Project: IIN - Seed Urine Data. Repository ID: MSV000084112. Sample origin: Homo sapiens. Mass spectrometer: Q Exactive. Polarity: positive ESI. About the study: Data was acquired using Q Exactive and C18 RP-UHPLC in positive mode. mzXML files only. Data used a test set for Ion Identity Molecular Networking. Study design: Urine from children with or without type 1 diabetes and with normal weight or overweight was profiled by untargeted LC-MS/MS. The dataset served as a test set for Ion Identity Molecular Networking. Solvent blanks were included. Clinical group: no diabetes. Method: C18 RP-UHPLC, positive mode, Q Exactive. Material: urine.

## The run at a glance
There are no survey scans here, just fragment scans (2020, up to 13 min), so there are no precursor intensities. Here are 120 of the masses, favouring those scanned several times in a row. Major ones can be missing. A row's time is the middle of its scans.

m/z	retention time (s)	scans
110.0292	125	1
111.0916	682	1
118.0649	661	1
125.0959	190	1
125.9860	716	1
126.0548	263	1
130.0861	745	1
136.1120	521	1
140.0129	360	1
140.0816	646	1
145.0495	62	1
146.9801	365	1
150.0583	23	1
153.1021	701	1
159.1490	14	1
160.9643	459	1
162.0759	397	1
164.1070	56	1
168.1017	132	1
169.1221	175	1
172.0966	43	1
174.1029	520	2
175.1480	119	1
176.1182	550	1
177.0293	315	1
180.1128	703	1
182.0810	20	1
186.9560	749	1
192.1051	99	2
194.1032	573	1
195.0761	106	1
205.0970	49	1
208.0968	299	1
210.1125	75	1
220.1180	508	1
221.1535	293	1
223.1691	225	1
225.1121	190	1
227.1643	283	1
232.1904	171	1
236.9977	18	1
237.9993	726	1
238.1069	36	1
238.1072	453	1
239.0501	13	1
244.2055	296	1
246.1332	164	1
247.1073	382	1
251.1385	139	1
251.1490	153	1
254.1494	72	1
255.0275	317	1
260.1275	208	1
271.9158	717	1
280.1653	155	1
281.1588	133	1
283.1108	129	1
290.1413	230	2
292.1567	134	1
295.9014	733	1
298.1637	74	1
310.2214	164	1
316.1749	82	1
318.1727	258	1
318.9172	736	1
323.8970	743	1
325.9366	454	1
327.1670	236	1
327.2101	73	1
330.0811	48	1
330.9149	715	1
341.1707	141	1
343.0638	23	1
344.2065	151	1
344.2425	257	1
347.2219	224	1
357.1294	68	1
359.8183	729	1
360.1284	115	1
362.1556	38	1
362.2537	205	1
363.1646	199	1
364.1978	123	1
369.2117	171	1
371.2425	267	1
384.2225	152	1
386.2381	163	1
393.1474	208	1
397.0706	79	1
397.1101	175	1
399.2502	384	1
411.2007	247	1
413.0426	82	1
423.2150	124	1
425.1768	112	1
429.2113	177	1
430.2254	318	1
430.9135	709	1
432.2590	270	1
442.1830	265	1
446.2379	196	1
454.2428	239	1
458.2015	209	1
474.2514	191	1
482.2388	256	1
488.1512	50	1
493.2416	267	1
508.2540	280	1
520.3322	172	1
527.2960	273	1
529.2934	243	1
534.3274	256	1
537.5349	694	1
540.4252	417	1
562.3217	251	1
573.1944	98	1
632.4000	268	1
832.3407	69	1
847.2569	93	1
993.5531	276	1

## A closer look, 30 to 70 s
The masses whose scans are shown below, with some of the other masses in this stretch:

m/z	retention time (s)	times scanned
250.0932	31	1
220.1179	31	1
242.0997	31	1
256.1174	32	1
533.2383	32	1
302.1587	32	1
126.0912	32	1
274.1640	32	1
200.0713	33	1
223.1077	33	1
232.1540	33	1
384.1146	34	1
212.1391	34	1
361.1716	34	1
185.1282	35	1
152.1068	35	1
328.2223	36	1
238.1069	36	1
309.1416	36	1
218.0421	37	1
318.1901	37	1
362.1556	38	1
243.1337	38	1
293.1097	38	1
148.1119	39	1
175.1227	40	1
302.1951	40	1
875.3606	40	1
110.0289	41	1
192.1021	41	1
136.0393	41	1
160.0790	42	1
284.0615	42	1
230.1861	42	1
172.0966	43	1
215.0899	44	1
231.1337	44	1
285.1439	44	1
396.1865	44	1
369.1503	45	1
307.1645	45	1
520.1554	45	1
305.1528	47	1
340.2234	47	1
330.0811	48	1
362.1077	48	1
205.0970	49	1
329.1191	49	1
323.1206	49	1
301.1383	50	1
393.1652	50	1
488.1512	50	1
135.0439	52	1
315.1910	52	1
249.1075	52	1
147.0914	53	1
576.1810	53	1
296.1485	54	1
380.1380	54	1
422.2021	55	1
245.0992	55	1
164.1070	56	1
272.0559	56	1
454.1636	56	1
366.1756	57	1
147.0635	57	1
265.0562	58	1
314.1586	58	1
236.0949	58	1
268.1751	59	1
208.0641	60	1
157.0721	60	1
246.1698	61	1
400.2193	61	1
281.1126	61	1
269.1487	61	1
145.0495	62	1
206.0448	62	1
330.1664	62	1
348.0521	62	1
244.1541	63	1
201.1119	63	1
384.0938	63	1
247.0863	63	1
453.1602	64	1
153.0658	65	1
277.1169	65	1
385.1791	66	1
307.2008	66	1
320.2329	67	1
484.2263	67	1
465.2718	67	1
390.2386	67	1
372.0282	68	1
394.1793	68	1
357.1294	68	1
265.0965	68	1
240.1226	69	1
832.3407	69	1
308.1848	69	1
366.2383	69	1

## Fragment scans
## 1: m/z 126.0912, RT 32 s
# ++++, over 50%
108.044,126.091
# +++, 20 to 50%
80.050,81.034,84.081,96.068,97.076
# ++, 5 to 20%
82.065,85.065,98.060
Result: Composition C7H12NO+; not identified further. May be an in-source fragment.

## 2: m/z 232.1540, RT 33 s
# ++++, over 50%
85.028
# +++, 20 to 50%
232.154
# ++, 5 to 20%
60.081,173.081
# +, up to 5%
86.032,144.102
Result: CAR 4:0, C11H22NO4, [M]+ (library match).
Peaks:
- m/z 60.081 C3H10N+
- m/z 85.028 C4H5O2+
- m/z 144.102 C7H14NO2+
- m/z 173.081 C8H13O4+
- m/z 232.154 C11H22NO4+ precursor

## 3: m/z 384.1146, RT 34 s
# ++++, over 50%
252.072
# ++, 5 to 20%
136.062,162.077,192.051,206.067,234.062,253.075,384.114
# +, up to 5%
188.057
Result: C14H17N5O8, seen as [M+H]+. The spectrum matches S-N6-succinyladenosine, O=C(O)CC(Nc1ncnc2c1ncn2C1OC(CO)C(O)C1O)C(=O)O (MSI level 2). Isomers are not excluded.
Peaks:
- m/z 136.062 C5H6N5+ protonated adenine
- m/z 162.077 C7H8N5+
- m/z 188.057 C8H6N5O+
- m/z 192.051 C7H6N5O2+
- m/z 206.067 C8H8N5O2+
- m/z 234.062 C9H8N5O3+
- m/z 252.072 C9H10N5O4+
- m/z 384.114 C14H18N5O8+ precursor

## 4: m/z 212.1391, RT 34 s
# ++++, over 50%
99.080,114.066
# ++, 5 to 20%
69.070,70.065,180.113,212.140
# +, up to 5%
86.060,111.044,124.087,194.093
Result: Composition C10H18N3O2+; not identified further.
Peaks:
- m/z 69.070 C5H9+
- m/z 70.065 C4H8N+
- m/z 86.060 C4H8NO+
- m/z 99.080 C6H11O+
- m/z 114.066 C4H8N3O+
- m/z 180.113 C9H14N3O+
- m/z 212.140 C10H18N3O2+ precursor

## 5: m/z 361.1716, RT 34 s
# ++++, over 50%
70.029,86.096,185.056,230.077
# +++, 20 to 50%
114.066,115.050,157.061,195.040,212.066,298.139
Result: Likely formula C14H24N4O7 ([M+H]+, ion C14H25N4O7+).
Peaks:
- m/z 70.029 C3H4NO+
- m/z 86.096 C5H12N+
- m/z 114.066 C4H8N3O+
- m/z 115.050 C4H7N2O2+
- m/z 157.061 C6H9N2O3+
- m/z 185.056 C7H9N2O4+
- m/z 195.040 C8H7N2O4+
- m/z 212.066 C8H10N3O4+
- m/z 230.077 C8H12N3O5+
- m/z 298.139 C13H20N3O5+

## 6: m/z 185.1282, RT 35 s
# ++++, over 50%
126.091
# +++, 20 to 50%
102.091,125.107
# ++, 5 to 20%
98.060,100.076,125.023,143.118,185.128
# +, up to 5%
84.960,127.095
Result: Likely formula C9H16N2O2 ([M+H]+, ion C9H17N2O2+).
Ranked candidates for C9H16N2O2 [M+H]+:
- 0.29 N-[3-(2-oxopyrrolidin-1-yl)propyl]acetamide, CC(=O)NCCCN1CCCC1=O
- 0.71 other
Peaks:
- m/z 98.060 C5H8NO+
- m/z 100.076 C5H10NO+
- m/z 102.091 C5H12NO+
- m/z 125.107 C7H13N2+
- m/z 126.091 C7H12NO+
- m/z 143.118 C7H15N2O+
- m/z 185.128 C9H17N2O2+ precursor

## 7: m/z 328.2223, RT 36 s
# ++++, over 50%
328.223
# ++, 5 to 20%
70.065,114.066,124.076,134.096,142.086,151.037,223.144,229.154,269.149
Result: Ion formula probably C16H30N3O4+.
Peaks:
- m/z 70.065 C4H8N+
- m/z 114.066 C4H8N3O+
- m/z 124.076 C7H10NO+
- m/z 134.096 C9H12N+
- m/z 142.086 C7H12NO2+
- m/z 151.037 C6H5N3O2+•
- m/z 223.144 C12H19N2O2+
- m/z 229.154 C11H21N2O3+
- m/z 269.149 C13H21N2O4+
- m/z 328.223 C16H30N3O4+ precursor

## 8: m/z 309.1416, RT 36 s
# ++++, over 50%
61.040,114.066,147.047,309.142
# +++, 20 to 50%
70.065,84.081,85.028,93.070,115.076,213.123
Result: Likely formula C13H22N2O5 ([M+Na]+, ion C13H22N2NaO5+). Another ion of the same compound would help confirm this.
Peaks:
- m/z 70.065 C4H8N+
- m/z 84.081 C5H10N+
- m/z 85.028 C4H5O2+
- m/z 93.070 C7H9+
- m/z 115.076 C6H11O2+
- m/z 213.123 C10H17N2O3+
- m/z 309.142 C13H22N2NaO5+ precursor

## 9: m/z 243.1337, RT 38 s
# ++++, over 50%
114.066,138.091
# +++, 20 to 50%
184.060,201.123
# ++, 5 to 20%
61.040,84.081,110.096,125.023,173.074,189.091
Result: Likely formula C11H18N2O4 ([M+H]+, ion C11H19N2O4+). Class: Carboxylic acids and derivatives.
Ranked candidates for C11H18N2O4 [M+H]+:
- 0.43 Naepl, CC(=O)NC(CCCCNC=CC=O)C(=O)O
- 0.57 other
Peaks:
- m/z 84.081 C5H10N+
- m/z 110.096 C7H12N+
- m/z 125.023 C6H5O3+
- m/z 138.091 C8H12NO+
- m/z 184.060 C8H10NO4+
- m/z 201.123 C9H17N2O3+

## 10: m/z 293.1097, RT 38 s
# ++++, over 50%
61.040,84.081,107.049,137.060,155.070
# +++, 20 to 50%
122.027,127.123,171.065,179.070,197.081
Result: Fragments with one fitting formula: 155.070 C8H11O3+, 127.123 C7H15N2+, 107.049 C7H7O+, 84.081 C5H10N+.

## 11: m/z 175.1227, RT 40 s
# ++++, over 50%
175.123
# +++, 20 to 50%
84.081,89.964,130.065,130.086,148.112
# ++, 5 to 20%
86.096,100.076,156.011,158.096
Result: Composition C11H15N2+; not identified further. May be an in-source fragment.

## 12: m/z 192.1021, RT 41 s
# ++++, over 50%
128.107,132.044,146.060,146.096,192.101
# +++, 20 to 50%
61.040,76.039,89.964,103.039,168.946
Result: Ion formula probably C11H14NO2+.

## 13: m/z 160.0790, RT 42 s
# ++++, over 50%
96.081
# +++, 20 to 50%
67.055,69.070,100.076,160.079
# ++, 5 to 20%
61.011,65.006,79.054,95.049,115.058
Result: Tentatively 6-methylsulfinylhexanenitrile, C[S+]([O-])CCCCCC#N (C7H13NOS, [M+H]+).
Ranked candidates for C7H13NOS [M+H]+:
- 0.56 6-methylsulfinylhexanenitrile, C[S+]([O-])CCCCCC#N
- 0.09 6-(methylthio)hexanenitrile oxide, CSCCCCCC#[N+][O-]
- 0.35 other
Peaks:
- m/z 61.011 C2H5S+
- m/z 65.006 CH5OS+
- m/z 67.055 C5H7+
- m/z 69.070 C5H9+
- m/z 79.054 C6H7+
- m/z 95.049 C6H7O+
- m/z 96.081 C6H10N+
- m/z 100.076 C5H10NO+
- m/z 115.058 C6H11S+
- m/z 160.079 C7H14NOS+ precursor

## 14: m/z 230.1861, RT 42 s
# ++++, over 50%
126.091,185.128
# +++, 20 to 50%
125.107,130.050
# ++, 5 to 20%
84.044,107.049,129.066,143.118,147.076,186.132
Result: Ion formula probably C11H24N3O2+.
Peaks:
- m/z 84.044 C4H6NO+
- m/z 107.049 C7H7O+
- m/z 125.107 C7H13N2+
- m/z 126.091 C7H12NO+
- m/z 129.066 C5H9N2O2+
- m/z 143.118 C7H15N2O+
- m/z 185.128 C9H17N2O2+

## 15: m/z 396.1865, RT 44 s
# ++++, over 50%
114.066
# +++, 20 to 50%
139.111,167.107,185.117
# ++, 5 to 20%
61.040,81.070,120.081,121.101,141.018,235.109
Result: Likely formula C16H26O10 ([M+NH4]+, ion C16H30NO10+).
Peaks:
- m/z 81.070 C6H9+
- m/z 121.101 C9H13+
- m/z 139.111 C9H15O+
- m/z 141.018 C6H5O4+
- m/z 167.107 C10H15O2+
- m/z 185.117 C10H17O3+

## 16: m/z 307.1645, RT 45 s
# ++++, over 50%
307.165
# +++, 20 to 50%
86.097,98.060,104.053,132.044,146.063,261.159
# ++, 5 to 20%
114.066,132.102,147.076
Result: Ion formula probably C16H23N2O4+. A better scan would help confirm this.
Peaks:
- m/z 86.097 C5H12N+
- m/z 98.060 C5H8NO+
- m/z 132.044 C8H6NO+
- m/z 132.102 C6H14NO2+
- m/z 147.076 C5H11N2O3+
- m/z 261.159 C15H21N2O2+
- m/z 307.165 C16H23N2O4+ precursor

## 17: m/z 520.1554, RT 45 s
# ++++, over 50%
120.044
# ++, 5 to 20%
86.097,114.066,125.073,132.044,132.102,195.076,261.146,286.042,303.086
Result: Fragments with one fitting formula: 132.102 C6H14NO2+, 114.066 C4H8N3O+, 86.097 C5H12N+. Ranked ion formulas (unconfirmed): C23H26N3O11+, score 0.25.

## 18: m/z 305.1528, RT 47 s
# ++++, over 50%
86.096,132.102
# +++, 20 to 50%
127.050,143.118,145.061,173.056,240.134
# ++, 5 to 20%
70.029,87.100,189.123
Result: Fragments with one fitting formula: 173.056 C6H9N2O4+, 145.061 C5H9N2O3+, 143.118 C7H15N2O+, 132.102 C6H14NO2+, 127.050 C5H7N2O2+, 86.096 C5H12N+, 70.029 C3H4NO+. Ranked ion formulas (unconfirmed): C13H25N2O4S+, score 0.34.

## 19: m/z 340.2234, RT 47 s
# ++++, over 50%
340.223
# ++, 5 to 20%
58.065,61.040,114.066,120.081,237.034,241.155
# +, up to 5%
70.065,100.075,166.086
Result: Fragments with one fitting formula: 120.081 C8H10N+, 114.066 C4H8N3O+, 70.065 C4H8N+, 58.065 C3H8N+.

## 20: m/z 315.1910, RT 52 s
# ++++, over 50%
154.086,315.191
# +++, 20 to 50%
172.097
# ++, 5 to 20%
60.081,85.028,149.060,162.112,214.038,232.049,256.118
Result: Ion formula probably C15H27N2O5+. A better scan would help confirm this.
Peaks:
- m/z 60.081 C3H10N+
- m/z 85.028 C4H5O2+
- m/z 149.060 C9H9O2+
- m/z 154.086 C8H12NO2+
- m/z 162.112 C7H16NO3+
- m/z 172.097 C8H14NO3+
- m/z 256.118 C12H18NO5+
- m/z 315.191 C15H27N2O5+ precursor

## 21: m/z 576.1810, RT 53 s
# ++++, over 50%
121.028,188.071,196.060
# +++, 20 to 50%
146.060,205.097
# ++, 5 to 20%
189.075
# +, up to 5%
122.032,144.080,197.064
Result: Ranked ion formulas (unconfirmed): C26H30N3O12+, score 0.37.

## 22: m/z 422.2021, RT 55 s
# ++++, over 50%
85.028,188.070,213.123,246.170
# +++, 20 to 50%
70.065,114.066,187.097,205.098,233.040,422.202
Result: Ion formula probably C18H32NO10+.
Peaks:
- m/z 70.065 C4H8N+
- m/z 85.028 C4H5O2+
- m/z 187.097 C9H15O4+
- m/z 188.070 C11H10NO2+
- m/z 246.170 C12H24NO4+
- m/z 422.202 C18H32NO10+ precursor

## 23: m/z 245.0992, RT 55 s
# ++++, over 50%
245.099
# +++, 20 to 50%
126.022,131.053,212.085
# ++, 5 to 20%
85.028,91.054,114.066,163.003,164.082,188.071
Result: Fragments with one fitting formula: 114.066 C4H8N3O+, 91.054 C7H7+.

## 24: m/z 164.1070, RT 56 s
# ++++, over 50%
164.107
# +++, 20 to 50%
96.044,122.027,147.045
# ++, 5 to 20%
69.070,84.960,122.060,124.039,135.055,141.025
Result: Ion formula probably C10H14NO+.

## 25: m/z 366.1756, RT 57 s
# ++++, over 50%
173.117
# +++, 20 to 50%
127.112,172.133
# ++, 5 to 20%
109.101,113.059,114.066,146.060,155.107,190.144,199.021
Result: Precursor loses C6H8O6 to 190.144. Fragments with one fitting formula: 173.117 C9H17O3+, 172.133 C9H18NO2+, 155.107 C9H15O2+, 127.112 C8H15O+, 114.066 C4H8N3O+, 113.059 C6H9O2+, 109.101 C8H13+.

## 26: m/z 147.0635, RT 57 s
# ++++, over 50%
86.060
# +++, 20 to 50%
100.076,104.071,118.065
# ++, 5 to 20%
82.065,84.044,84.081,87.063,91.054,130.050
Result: Ion formula probably C9H8NO+. The selected precursor is its M+1 isotope peak.

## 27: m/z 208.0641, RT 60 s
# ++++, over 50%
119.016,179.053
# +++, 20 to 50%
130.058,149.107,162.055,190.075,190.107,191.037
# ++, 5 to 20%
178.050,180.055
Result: Ion formula probably C7H14NO4S+.

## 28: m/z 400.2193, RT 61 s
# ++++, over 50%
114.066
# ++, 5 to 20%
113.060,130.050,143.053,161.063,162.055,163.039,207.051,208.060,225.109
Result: Fragments with one fitting formula: 130.050 C5H8NO3+, 114.066 C4H8N3O+, 113.060 C6H9O2+.

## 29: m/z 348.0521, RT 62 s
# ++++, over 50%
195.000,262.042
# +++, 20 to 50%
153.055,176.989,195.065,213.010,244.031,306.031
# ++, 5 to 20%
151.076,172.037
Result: Fragments with one fitting formula: 153.055 C8H9O3+, 151.076 C9H11O2+.

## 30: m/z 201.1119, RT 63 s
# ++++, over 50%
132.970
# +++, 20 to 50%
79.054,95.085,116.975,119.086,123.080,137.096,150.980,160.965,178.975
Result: Likely formula C10H16O4 ([M+H]+, ion C10H17O4+). Some main peaks are unassigned, so the spectrum may be mixed.

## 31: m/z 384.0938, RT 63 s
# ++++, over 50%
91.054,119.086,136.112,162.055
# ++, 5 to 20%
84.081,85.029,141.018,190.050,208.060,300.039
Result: Ion formula probably C16H18NO10+. A better scan would help confirm this.
Peaks:
- m/z 84.081 C5H10N+
- m/z 85.029 C4H5O2+
- m/z 91.054 C7H7+
- m/z 119.086 C9H11+
- m/z 136.112 C9H14N+
- m/z 141.018 C6H5O4+
- m/z 162.055 C9H8NO2+
- m/z 190.050 C10H8NO3+
- m/z 208.060 C10H10NO4+

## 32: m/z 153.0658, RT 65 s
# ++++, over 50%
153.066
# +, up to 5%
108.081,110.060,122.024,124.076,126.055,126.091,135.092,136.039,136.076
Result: [M+H]+ of C7H8N2O2; a weak lead is N1-Methyl-2-pyridone-5-carboxamide, Cn1cc(C(N)=O)ccc1=O or something close to it.
Ranked candidates for C7H8N2O2 [M+H]+:
- 0.33 N1-Methyl-2-pyridone-5-carboxamide, Cn1cc(C(N)=O)ccc1=O
- 0.67 other
Peaks:
- m/z 110.060 C6H8NO+
- m/z 122.024 C6H4NO2+
- m/z 126.055 C6H8NO2+
- m/z 136.039 C7H6NO2+
- m/z 153.066 C7H9N2O2+ precursor

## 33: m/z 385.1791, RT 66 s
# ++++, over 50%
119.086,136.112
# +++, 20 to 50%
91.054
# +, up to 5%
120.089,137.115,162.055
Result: Fragments with one fitting formula: 136.112 C9H14N+, 119.086 C9H11+, 91.054 C7H7+. Ranked ion formulas (unconfirmed): C18H29N2O5S+, score 0.31.

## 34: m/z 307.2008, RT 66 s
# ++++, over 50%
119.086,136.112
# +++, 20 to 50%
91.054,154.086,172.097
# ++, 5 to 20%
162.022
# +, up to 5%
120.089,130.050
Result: Ranked ion formulas (unconfirmed): C17H27N2O3+, score 0.90. If right, neutral C17H26N2O3, [M+H]+. Under C17H27N2O3+: fragment formulas: 172.097 C8H14NO3+, 154.086 C8H12NO2+, 136.112 C9H14N+, 119.086 C9H11+, 91.054 C7H7+.

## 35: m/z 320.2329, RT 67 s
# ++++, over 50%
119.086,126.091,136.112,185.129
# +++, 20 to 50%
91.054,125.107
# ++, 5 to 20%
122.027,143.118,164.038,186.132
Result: Ion formula probably C18H30N3O2+.
Peaks:
- m/z 91.054 C7H7+
- m/z 119.086 C9H11+
- m/z 125.107 C7H13N2+
- m/z 126.091 C7H12NO+
- m/z 136.112 C9H14N+
- m/z 143.118 C7H15N2O+
- m/z 185.129 C9H17N2O2+

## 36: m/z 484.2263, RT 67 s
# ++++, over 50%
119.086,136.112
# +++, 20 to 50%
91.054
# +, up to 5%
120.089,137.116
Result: Ranked ion formulas (unconfirmed): C34H30NO2+, score 0.63. If right, neutral C34H29NO2, [M+H]+. Under C34H30NO2+: peaks explained: 136.112 C9H14N+, 119.086 C9H11+, 91.054 C7H7+.

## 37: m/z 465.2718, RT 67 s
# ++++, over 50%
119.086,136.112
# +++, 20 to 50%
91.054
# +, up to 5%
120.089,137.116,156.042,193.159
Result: Fragments with one fitting formula: 136.112 C9H14N+, 119.086 C9H11+, 91.054 C7H7+. Ranked ion formulas (unconfirmed): C26H38N2NaO4+, score 0.10.

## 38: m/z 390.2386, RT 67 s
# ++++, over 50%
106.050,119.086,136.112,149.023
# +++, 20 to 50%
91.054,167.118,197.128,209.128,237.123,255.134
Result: Ranked ion formulas (unconfirmed): C21H32N3O4+, score 0.64. If right, neutral C21H31N3O4, [M+H]+. Under C21H32N3O4+: peaks explained: 255.134 C12H19N2O4+, 237.123 C12H17N2O3+, 209.128 C11H17N2O2+, 197.128 C10H17N2O2+, 167.118 C9H15N2O+, 149.023 C8H5O3+, 136.112 C9H14N+, 119.086 C9H11+, 106.050 C3H8NO3+, 91.054 C7H7+.

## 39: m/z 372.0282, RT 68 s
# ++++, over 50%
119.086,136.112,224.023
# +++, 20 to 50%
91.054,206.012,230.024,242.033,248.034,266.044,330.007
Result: Fragments with one fitting formula: 136.112 C9H14N+, 119.086 C9H11+, 91.054 C7H7+.

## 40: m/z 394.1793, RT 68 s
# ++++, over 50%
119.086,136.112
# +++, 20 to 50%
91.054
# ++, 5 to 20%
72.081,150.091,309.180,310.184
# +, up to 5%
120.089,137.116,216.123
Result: Fragments with one fitting formula: 150.091 C9H12NO+, 136.112 C9H14N+, 119.086 C9H11+, 91.054 C7H7+, 72.081 C4H10N+. Ranked ion formulas (unconfirmed): C19H28N3O4S+, score 0.33.

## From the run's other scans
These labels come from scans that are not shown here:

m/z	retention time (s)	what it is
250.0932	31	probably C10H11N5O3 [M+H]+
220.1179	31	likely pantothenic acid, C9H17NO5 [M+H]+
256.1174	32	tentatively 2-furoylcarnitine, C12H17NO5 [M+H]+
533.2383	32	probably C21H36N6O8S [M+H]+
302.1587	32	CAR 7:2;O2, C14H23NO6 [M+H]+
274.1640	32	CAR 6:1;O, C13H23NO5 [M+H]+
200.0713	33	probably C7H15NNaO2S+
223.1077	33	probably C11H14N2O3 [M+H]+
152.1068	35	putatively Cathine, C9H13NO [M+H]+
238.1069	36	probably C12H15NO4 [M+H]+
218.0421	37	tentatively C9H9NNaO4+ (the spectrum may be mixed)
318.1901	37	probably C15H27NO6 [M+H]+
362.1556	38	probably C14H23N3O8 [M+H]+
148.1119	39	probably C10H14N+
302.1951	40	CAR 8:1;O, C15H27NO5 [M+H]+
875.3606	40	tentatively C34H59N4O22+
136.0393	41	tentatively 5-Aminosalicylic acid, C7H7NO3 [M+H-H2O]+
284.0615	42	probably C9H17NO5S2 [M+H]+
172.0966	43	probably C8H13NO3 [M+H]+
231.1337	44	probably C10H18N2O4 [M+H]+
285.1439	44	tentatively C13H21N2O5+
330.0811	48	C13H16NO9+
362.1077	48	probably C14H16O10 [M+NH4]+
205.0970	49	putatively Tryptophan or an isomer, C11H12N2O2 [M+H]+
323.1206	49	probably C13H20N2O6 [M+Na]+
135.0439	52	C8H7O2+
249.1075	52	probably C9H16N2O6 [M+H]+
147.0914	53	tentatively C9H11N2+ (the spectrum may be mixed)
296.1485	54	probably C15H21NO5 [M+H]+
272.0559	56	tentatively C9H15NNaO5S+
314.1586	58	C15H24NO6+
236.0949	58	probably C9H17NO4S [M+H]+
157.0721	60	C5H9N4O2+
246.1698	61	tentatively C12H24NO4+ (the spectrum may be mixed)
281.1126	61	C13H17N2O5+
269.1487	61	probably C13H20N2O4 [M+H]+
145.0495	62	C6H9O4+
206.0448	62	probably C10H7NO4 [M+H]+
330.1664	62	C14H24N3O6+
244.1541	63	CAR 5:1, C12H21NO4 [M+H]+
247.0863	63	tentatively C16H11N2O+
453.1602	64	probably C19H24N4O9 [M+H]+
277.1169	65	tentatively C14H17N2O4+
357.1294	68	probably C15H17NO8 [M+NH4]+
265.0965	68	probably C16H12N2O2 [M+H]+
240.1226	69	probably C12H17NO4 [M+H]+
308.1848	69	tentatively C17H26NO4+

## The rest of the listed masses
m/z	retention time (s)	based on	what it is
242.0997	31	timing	probably [M+Na]+ of the molecule that gives 220.1179 (likely pantothenic acid)
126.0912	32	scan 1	probably C7H12NO+
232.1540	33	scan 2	putatively CAR 4:0, C11H22NO4 [M]+
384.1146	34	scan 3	putatively S-N6-succinyladenosine, C14H17N5O8 [M+H]+
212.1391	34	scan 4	C10H18N3O2+
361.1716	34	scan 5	probably C14H24N4O7 [M+H]+
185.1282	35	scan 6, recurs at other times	probably C9H16N2O2 [M+H]+ (perhaps background, or a peak's tail)
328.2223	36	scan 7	tentatively C16H30N3O4+
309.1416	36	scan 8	probably C13H22N2O5 [M+Na]+
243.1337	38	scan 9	probably C11H18N2O4 [M+H]+
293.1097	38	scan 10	not assigned
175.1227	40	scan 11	probably C11H15N2+
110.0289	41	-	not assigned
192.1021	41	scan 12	tentatively C11H14NO2+
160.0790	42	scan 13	tentatively 6-methylsulfinylhexanenitrile, C7H13NOS [M+H]+
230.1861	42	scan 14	tentatively C11H24N3O2+
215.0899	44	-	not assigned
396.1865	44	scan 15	probably C16H26O10 [M+NH4]+
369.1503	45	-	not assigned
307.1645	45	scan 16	tentatively C16H23N2O4+
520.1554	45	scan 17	not assigned
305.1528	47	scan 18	not assigned
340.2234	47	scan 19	not assigned
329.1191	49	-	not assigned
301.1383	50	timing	probably [M+H]+ of the molecule that gives 323.1206 (C13H20N2O6)
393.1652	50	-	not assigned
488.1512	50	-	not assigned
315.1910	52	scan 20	tentatively C15H27N2O5+
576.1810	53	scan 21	not assigned
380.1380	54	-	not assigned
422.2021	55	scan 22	tentatively C18H32NO10+
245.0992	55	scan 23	not assigned
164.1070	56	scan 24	tentatively C10H14NO+
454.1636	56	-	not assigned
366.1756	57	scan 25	not assigned
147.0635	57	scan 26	perhaps an isotope peak of C9H8NO+
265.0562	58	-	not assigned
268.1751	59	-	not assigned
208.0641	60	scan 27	tentatively C7H14NO4S+
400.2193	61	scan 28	not assigned
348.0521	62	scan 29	not assigned
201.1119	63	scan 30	probably C10H16O4 [M+H]+ (the spectrum may be mixed)
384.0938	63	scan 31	tentatively C16H18NO10+
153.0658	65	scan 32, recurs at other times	tentatively N1-Methyl-2-pyridone-5-carboxamide or an isomer, C7H8N2O2 [M+H]+ (perhaps background, or a peak's tail)
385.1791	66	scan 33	not assigned
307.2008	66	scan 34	not assigned
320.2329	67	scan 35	tentatively C18H30N3O2+
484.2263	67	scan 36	not assigned
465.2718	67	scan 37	not assigned
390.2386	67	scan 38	not assigned
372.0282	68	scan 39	not assigned
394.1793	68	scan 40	not assigned
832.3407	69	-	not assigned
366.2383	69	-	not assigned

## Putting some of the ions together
- At 31 s, 2 masses probably come from one molecule, likely pantothenic acid (C9H17NO5): 220.1179 [M+H]+ and 242.0997 [M+Na]+.
- At 49 s, 2 masses probably come from one molecule, C13H20N2O6: 323.1206 [M+Na]+ and 301.1383 [M+H]+.